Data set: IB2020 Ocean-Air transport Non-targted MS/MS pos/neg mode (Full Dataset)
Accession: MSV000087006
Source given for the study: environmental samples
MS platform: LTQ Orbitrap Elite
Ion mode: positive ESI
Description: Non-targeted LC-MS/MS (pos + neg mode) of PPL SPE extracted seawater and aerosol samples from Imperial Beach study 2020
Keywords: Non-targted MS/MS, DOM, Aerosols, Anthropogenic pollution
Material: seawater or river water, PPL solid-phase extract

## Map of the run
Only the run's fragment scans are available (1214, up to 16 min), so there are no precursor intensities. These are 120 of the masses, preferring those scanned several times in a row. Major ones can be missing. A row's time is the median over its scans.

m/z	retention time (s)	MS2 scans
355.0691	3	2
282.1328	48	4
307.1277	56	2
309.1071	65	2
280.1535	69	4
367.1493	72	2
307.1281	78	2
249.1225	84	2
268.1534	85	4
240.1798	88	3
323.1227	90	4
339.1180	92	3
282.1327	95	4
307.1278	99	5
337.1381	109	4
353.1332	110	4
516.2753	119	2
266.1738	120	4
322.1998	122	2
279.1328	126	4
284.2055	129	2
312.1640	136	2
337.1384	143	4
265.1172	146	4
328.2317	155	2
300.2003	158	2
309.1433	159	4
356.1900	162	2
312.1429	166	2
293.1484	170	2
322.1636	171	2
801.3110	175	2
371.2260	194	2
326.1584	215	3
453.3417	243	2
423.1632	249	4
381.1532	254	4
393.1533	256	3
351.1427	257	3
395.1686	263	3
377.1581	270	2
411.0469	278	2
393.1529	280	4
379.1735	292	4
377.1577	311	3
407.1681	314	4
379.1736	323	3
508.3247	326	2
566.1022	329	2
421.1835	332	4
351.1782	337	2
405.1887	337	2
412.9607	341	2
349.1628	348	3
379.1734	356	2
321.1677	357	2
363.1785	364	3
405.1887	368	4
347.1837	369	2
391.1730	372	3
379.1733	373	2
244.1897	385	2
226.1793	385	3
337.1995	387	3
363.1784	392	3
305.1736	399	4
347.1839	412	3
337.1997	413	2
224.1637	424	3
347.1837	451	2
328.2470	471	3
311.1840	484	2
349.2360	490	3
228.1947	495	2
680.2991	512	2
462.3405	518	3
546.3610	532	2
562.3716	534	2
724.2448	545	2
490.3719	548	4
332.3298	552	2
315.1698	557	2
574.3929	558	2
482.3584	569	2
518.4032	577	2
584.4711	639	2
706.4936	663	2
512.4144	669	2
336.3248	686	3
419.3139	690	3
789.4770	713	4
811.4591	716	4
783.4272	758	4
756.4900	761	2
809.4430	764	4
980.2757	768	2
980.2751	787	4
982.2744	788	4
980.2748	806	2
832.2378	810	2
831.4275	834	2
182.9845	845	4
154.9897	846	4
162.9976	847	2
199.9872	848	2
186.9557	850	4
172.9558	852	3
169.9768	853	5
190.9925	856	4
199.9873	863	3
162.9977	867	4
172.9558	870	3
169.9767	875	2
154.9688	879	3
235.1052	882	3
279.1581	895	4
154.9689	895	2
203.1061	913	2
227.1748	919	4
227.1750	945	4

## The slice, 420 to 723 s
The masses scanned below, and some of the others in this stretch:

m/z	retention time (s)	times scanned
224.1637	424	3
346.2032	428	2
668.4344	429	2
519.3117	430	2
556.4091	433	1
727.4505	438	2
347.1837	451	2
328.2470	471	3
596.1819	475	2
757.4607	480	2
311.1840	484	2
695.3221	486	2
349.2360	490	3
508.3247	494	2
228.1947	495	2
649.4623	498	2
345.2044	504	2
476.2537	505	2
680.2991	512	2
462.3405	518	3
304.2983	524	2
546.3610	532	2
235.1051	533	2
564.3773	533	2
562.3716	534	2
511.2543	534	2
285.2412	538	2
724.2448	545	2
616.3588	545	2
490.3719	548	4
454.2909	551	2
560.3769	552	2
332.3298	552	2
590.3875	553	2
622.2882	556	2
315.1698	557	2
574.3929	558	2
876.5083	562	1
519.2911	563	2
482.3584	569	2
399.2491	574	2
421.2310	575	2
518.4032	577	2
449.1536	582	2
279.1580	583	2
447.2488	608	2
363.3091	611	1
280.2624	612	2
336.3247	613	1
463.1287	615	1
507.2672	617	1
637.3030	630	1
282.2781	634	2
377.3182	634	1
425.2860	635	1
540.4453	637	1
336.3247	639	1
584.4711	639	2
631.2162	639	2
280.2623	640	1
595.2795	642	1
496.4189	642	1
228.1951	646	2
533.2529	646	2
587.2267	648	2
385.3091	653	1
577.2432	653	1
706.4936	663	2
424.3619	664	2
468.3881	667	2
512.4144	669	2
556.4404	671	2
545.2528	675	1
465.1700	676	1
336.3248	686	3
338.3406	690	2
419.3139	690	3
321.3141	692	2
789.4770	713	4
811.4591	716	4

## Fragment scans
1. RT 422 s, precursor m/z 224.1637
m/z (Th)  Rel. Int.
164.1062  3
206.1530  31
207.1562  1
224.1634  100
Likely formula C13H21NO2 ([M+H]+, ion C13H22NO2+).

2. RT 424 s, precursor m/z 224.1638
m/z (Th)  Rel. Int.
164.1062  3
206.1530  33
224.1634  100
Likely formula C13H21NO2 ([M+H]+, ion C13H22NO2+).

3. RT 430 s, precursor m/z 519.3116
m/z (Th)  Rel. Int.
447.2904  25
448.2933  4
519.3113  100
Likely formula C24H48O10 ([M+Na]+, ion C24H48NaO10+).
Candidates for C24H48O10 [M+Na]+, with the chance of each:
CC(O)COC(C)COC(C)COC(C)COC(C)COC(C)COC(C)COCCC(=O)O, p=0.22
CC(O)COC(C)COC(C)COC(C)COC(C)COC(C)COC(C)COC(C)C(=O)O (in silico), p=0.04
CCCCCCCOCCOCCOCCOCCOCCOCCOCCOCCC(=O)O, p=0.03
CC(CO)OCC(C)OCC(C)OCC(C)OCC(C)OCC(C)OCC(C)OCCC(=O)O (in silico), p=0.03
not listed, p=0.68

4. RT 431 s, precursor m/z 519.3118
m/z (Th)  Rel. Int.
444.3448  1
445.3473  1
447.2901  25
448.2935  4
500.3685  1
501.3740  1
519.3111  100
[M+Na]+ of C24H48O10; best candidate, uncertain: CCCCCCCOCCOCCOCCOCCOCCOCCOCCOCCC(=O)O.
Candidates for C24H48O10 [M+Na]+, with the chance of each:
CCCCCCCOCCOCCOCCOCCOCCOCCOCCOCCC(=O)O, p=0.67
CC(O)COC(C)COC(C)COC(C)COC(C)COC(C)COC(C)COCCC(=O)O, p=0.05
not listed, p=0.28

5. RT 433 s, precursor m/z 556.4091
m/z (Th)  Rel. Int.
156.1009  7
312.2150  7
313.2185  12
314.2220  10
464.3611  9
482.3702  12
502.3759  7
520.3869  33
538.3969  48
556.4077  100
Best ion formula, uncertain: C31H56NO7+. What was isolated is the M+2 isotope of that ion.

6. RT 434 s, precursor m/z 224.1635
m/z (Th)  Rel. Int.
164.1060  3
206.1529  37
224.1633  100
Assigned ions: 206.1529 C13H20NO+, 164.1060 C10H14NO+. Likely formula C13H21NO2 ([M+H]+, ion C13H22NO2+).

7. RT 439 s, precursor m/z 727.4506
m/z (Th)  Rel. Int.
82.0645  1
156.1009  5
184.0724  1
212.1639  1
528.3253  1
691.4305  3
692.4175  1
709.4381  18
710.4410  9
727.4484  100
Likely formula C41H62N2O9 ([M+H]+, ion C41H63N2O9+).

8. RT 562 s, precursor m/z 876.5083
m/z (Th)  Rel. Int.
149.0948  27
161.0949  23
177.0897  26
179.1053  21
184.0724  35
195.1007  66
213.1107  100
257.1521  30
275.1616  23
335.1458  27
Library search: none. No confident formula. Fragments with one fitting formula: 149.0948 C10H13O+.

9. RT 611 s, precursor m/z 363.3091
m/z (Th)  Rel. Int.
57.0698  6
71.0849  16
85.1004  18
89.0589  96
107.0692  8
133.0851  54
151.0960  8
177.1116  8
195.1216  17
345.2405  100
The ion is C20H43O5+. This scan alone may not settle the call.

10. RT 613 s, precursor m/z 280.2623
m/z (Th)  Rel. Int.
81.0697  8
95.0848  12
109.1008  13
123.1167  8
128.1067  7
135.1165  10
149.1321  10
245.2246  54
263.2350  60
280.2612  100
Likely the lipid FA 18:2 amide (C18H33NO, [M+H]+).

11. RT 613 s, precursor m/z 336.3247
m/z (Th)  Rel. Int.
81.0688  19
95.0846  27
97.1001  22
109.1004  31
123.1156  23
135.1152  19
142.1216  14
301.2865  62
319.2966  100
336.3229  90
Fragments: 319.2966 C22H39O+, 301.2865 C22H37+, 123.1156 C9H15+, 109.1004 C8H13+, 97.1001 C7H13+, 95.0846 C7H11+. The ion is C22H42NO+.

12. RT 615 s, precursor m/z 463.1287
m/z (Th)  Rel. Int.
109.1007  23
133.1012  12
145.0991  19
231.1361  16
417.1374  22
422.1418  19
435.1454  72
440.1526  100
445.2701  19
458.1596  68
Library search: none. No confident formula. Fragments with one fitting formula: 109.1007 C8H13+.

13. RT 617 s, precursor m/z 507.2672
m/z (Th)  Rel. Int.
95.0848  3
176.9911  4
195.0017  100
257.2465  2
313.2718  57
Likely the lipid LPG 16:0 (C22H45O9P, [M+Na]+).

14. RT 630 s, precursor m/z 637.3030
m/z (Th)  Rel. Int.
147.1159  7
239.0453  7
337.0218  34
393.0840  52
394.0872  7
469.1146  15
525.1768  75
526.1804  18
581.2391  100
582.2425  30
Assigned product ions: 581.2391 C29H43O8P2+, 525.1768 C25H35O8P2+, 393.0840 C15H23O8P2+, 337.0218 C11H15O8P2+. Best ion formula, uncertain: C33H51O8P2+.
Candidates for C33H50O8P2 [M+H]+, with the chance of each:
CC(C)(C)c1ccc(OP2(=O)OCC3(CO2)COP(=O)(Oc2ccc(C(C)(C)C)cc2C(C)(C)C)OC3)c(C(C)(C)C)c1, p=0.47
not listed, p=0.53

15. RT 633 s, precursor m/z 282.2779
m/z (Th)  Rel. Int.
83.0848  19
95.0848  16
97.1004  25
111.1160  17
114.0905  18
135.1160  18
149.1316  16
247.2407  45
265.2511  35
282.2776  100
Fragments: 265.2511 C18H33O+, 247.2407 C18H31+, 97.1004 C7H13+. Tentatively the lipid FA 18:1 amide (C18H35NO, [M+H]+).

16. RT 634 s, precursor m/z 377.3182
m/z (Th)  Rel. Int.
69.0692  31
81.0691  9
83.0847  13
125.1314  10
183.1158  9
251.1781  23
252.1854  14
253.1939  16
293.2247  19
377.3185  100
The ion is C28H41+. This scan alone may not settle the call.

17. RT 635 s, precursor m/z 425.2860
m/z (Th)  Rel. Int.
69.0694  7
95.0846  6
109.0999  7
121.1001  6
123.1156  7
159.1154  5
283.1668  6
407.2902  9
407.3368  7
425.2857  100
Best ion formula, uncertain: C22H42NaO6+. This scan alone may not settle the call.

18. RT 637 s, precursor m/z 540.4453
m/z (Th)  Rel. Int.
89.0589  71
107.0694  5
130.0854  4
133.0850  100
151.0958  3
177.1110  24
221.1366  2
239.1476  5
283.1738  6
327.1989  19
Tentatively CCCCCCCCCCCCCCOCCOCCOCCOCCOCCOCCOCCO or a related isomer (C28H58O8, [M+NH4]+).

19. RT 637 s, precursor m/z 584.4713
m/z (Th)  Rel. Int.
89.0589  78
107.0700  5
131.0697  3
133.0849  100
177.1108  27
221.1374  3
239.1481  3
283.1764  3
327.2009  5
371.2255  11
Tentatively CCCCCCCCCCCCCCOCCOCCOCCOCCOCCOCCOCCOCCO or a related isomer (C30H62O9, [M+NH4]+).

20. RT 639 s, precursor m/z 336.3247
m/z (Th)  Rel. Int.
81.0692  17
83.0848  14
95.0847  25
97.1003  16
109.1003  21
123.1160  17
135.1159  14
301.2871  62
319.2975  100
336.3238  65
The ion is C22H42NO+.

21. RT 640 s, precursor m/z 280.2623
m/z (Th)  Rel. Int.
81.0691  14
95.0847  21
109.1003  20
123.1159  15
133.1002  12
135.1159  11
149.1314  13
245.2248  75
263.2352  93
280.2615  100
Assigned product ions: 263.2352 C18H31O+, 245.2248 C18H29+, 123.1159 C9H15+, 109.1003 C8H13+, 95.0847 C7H11+, 81.0691 C6H9+. Tentatively the lipid FA 18:2 amide (C18H33NO, [M+H]+).

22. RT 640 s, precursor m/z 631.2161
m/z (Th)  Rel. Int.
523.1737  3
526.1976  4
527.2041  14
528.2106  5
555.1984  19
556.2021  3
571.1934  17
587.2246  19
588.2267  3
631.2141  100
Likely formula C36H30N4O7 ([M+H]+, ion C36H31N4O7+).
Candidates for C36H30N4O7 [M+H]+, with the chance of each:
C=CC1=C(C(=O)OC)c2cc3[nH]c(cc4nc(c5c6[nH]c(cc1n2)c(C)c6C(=O)C5C(=O)OC)C(C=CC(=O)O)=C4C)c(C)c3C=C, p=0.22
not listed, p=0.78

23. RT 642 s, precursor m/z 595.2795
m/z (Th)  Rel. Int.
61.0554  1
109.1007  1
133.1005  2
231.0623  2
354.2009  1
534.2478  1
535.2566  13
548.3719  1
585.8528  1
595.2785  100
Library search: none. No confident formula. Mass differences fit C2H4O2 to 535.2566. Fragments with one fitting formula: 133.1005 C10H13+, 109.1007 C8H13+.

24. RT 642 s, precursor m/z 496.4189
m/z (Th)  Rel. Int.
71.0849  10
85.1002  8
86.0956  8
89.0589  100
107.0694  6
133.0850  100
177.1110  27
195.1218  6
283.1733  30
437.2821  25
Likely formula C26H54O7 ([M+NH4]+, ion C26H58NO7+).

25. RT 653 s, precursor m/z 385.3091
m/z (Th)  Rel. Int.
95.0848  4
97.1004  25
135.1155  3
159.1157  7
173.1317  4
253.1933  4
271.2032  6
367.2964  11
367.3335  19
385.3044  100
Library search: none. No confident formula. Fragments with one fitting formula: 173.1317 C13H17+, 159.1157 C12H15+, 135.1155 C10H15+, 97.1004 C7H13+, 95.0848 C7H11+.

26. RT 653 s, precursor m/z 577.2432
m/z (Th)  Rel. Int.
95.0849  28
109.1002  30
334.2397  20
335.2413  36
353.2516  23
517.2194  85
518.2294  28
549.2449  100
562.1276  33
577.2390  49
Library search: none. Tentative formulas, best first: C21H41N2O16+ 0.30. Fragments with one fitting formula: 109.1002 C8H13+, 95.0849 C7H11+.

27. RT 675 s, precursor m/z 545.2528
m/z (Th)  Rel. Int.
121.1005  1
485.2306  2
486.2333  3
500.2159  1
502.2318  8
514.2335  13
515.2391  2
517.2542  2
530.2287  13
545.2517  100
Best ion formula, uncertain: C34H33N4O3+. Another ion of the same compound would help confirm this.

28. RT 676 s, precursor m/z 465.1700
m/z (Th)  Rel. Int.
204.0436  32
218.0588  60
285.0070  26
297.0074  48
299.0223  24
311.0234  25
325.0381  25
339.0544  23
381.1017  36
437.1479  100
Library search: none. No confident formula.

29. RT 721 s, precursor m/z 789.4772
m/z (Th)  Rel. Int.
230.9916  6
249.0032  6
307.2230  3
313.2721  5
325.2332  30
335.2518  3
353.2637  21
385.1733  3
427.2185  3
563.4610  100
Tentatively the lipid SQDG 30:0 (C39H74O12S, [M+Na]+).

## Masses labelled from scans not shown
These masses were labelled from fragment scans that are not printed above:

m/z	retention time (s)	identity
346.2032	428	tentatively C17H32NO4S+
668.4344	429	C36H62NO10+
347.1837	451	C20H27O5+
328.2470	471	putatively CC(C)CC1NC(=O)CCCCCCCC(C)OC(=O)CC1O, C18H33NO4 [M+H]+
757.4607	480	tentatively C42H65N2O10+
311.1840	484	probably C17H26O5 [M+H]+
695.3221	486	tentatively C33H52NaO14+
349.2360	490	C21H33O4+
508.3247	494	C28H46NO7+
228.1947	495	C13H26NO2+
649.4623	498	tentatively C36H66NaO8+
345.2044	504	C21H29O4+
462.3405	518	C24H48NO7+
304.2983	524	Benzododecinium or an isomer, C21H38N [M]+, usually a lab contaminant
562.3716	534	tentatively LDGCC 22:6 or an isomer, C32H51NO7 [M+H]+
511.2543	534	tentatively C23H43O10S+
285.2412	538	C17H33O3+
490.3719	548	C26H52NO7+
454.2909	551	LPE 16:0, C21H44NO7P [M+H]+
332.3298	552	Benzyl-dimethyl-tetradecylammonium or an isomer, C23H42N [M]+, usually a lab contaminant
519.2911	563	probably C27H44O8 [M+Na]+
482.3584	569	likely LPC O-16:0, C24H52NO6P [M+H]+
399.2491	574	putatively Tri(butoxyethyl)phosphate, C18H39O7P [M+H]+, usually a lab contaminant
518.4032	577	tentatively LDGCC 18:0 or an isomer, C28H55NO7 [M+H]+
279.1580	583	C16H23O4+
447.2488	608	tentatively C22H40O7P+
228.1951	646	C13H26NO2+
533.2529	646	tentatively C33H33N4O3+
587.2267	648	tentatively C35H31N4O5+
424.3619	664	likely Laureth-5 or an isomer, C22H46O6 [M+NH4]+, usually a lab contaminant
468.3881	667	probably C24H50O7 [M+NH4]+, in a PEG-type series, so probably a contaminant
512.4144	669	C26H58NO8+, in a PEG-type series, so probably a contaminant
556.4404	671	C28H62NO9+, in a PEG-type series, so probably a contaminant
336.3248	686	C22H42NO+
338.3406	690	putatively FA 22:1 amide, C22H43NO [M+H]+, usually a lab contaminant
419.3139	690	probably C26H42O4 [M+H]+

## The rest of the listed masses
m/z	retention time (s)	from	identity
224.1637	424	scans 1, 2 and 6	probably C13H21NO2 [M+H]+
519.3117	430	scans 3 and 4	tentatively CCCCCCCOCCOCCOCCOCCOCCOCCOCCOCCC(=O)O, C24H48O10 [M+Na]+, usually a lab contaminant
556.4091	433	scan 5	perhaps an isotope peak of C31H56NO7+
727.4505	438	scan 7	probably C41H62N2O9 [M+H]+
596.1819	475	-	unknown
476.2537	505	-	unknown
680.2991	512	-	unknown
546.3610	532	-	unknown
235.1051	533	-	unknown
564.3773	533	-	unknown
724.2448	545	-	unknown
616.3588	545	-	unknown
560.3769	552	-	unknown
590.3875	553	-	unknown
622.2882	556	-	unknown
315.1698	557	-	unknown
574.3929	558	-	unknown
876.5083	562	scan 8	unknown
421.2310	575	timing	probably [M+Na]+ of the molecule that gives 399.2491 (putatively Tri(butoxyethyl)phosphate), usually a lab contaminant
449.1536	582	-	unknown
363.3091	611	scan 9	probably C20H43O5+
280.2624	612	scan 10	likely FA 18:2 amide, C18H33NO [M+H]+
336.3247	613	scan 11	C22H42NO+
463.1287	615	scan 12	unknown
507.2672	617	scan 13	likely LPG 16:0, C22H45O9P [M+Na]+
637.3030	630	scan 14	tentatively C33H51O8P2+
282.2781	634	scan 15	tentatively FA 18:1 amide, C18H35NO [M+H]+, usually a lab contaminant
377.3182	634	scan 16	probably C28H41+
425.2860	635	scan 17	tentatively C22H42NaO6+
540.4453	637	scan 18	tentatively CCCCCCCCCCCCCCOCCOCCOCCOCCOCCOCCOCCO or an isomer, C28H58O8 [M+NH4]+, usually a lab contaminant
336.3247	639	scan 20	C22H42NO+
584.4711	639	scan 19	tentatively CCCCCCCCCCCCCCOCCOCCOCCOCCOCCOCCOCCOCCO or an isomer, C30H62O9 [M+NH4]+, usually a lab contaminant
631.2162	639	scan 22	probably C36H30N4O7 [M+H]+
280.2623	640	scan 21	tentatively FA 18:2 amide, C18H33NO [M+H]+, usually a lab contaminant
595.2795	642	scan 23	unknown
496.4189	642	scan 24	probably C26H54O7 [M+NH4]+
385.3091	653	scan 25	unknown
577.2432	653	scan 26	unknown
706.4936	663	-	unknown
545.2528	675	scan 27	tentatively C34H33N4O3+
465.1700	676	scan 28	unknown
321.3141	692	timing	probably [M+H-NH3]+ of the molecule that gives 338.3406 (putatively FA 22:1 amide), usually a lab contaminant
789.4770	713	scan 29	tentatively SQDG 30:0, C39H74O12S [M+Na]+
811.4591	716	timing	probably [M+2Na-H]+ of the molecule that gives 789.4770 (tentatively SQDG 30:0)

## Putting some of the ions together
- At 574 s, 2 masses probably come from one molecule, putatively Tri(butoxyethyl)phosphate (C18H39O7P), usually a lab contaminant: 399.2491 [M+H]+ and 421.2310 [M+Na]+.
- At 690 s, 2 masses probably come from one molecule, putatively FA 22:1 amide (C22H43NO), usually a lab contaminant: 338.3406 [M+H]+ and 321.3141 [M+H-NH3]+.
- At 713 s, 2 masses probably come from one molecule, tentatively SQDG 30:0 (C39H74O12S): 789.4770 [M+Na]+ and 811.4591 [M+2Na-H]+.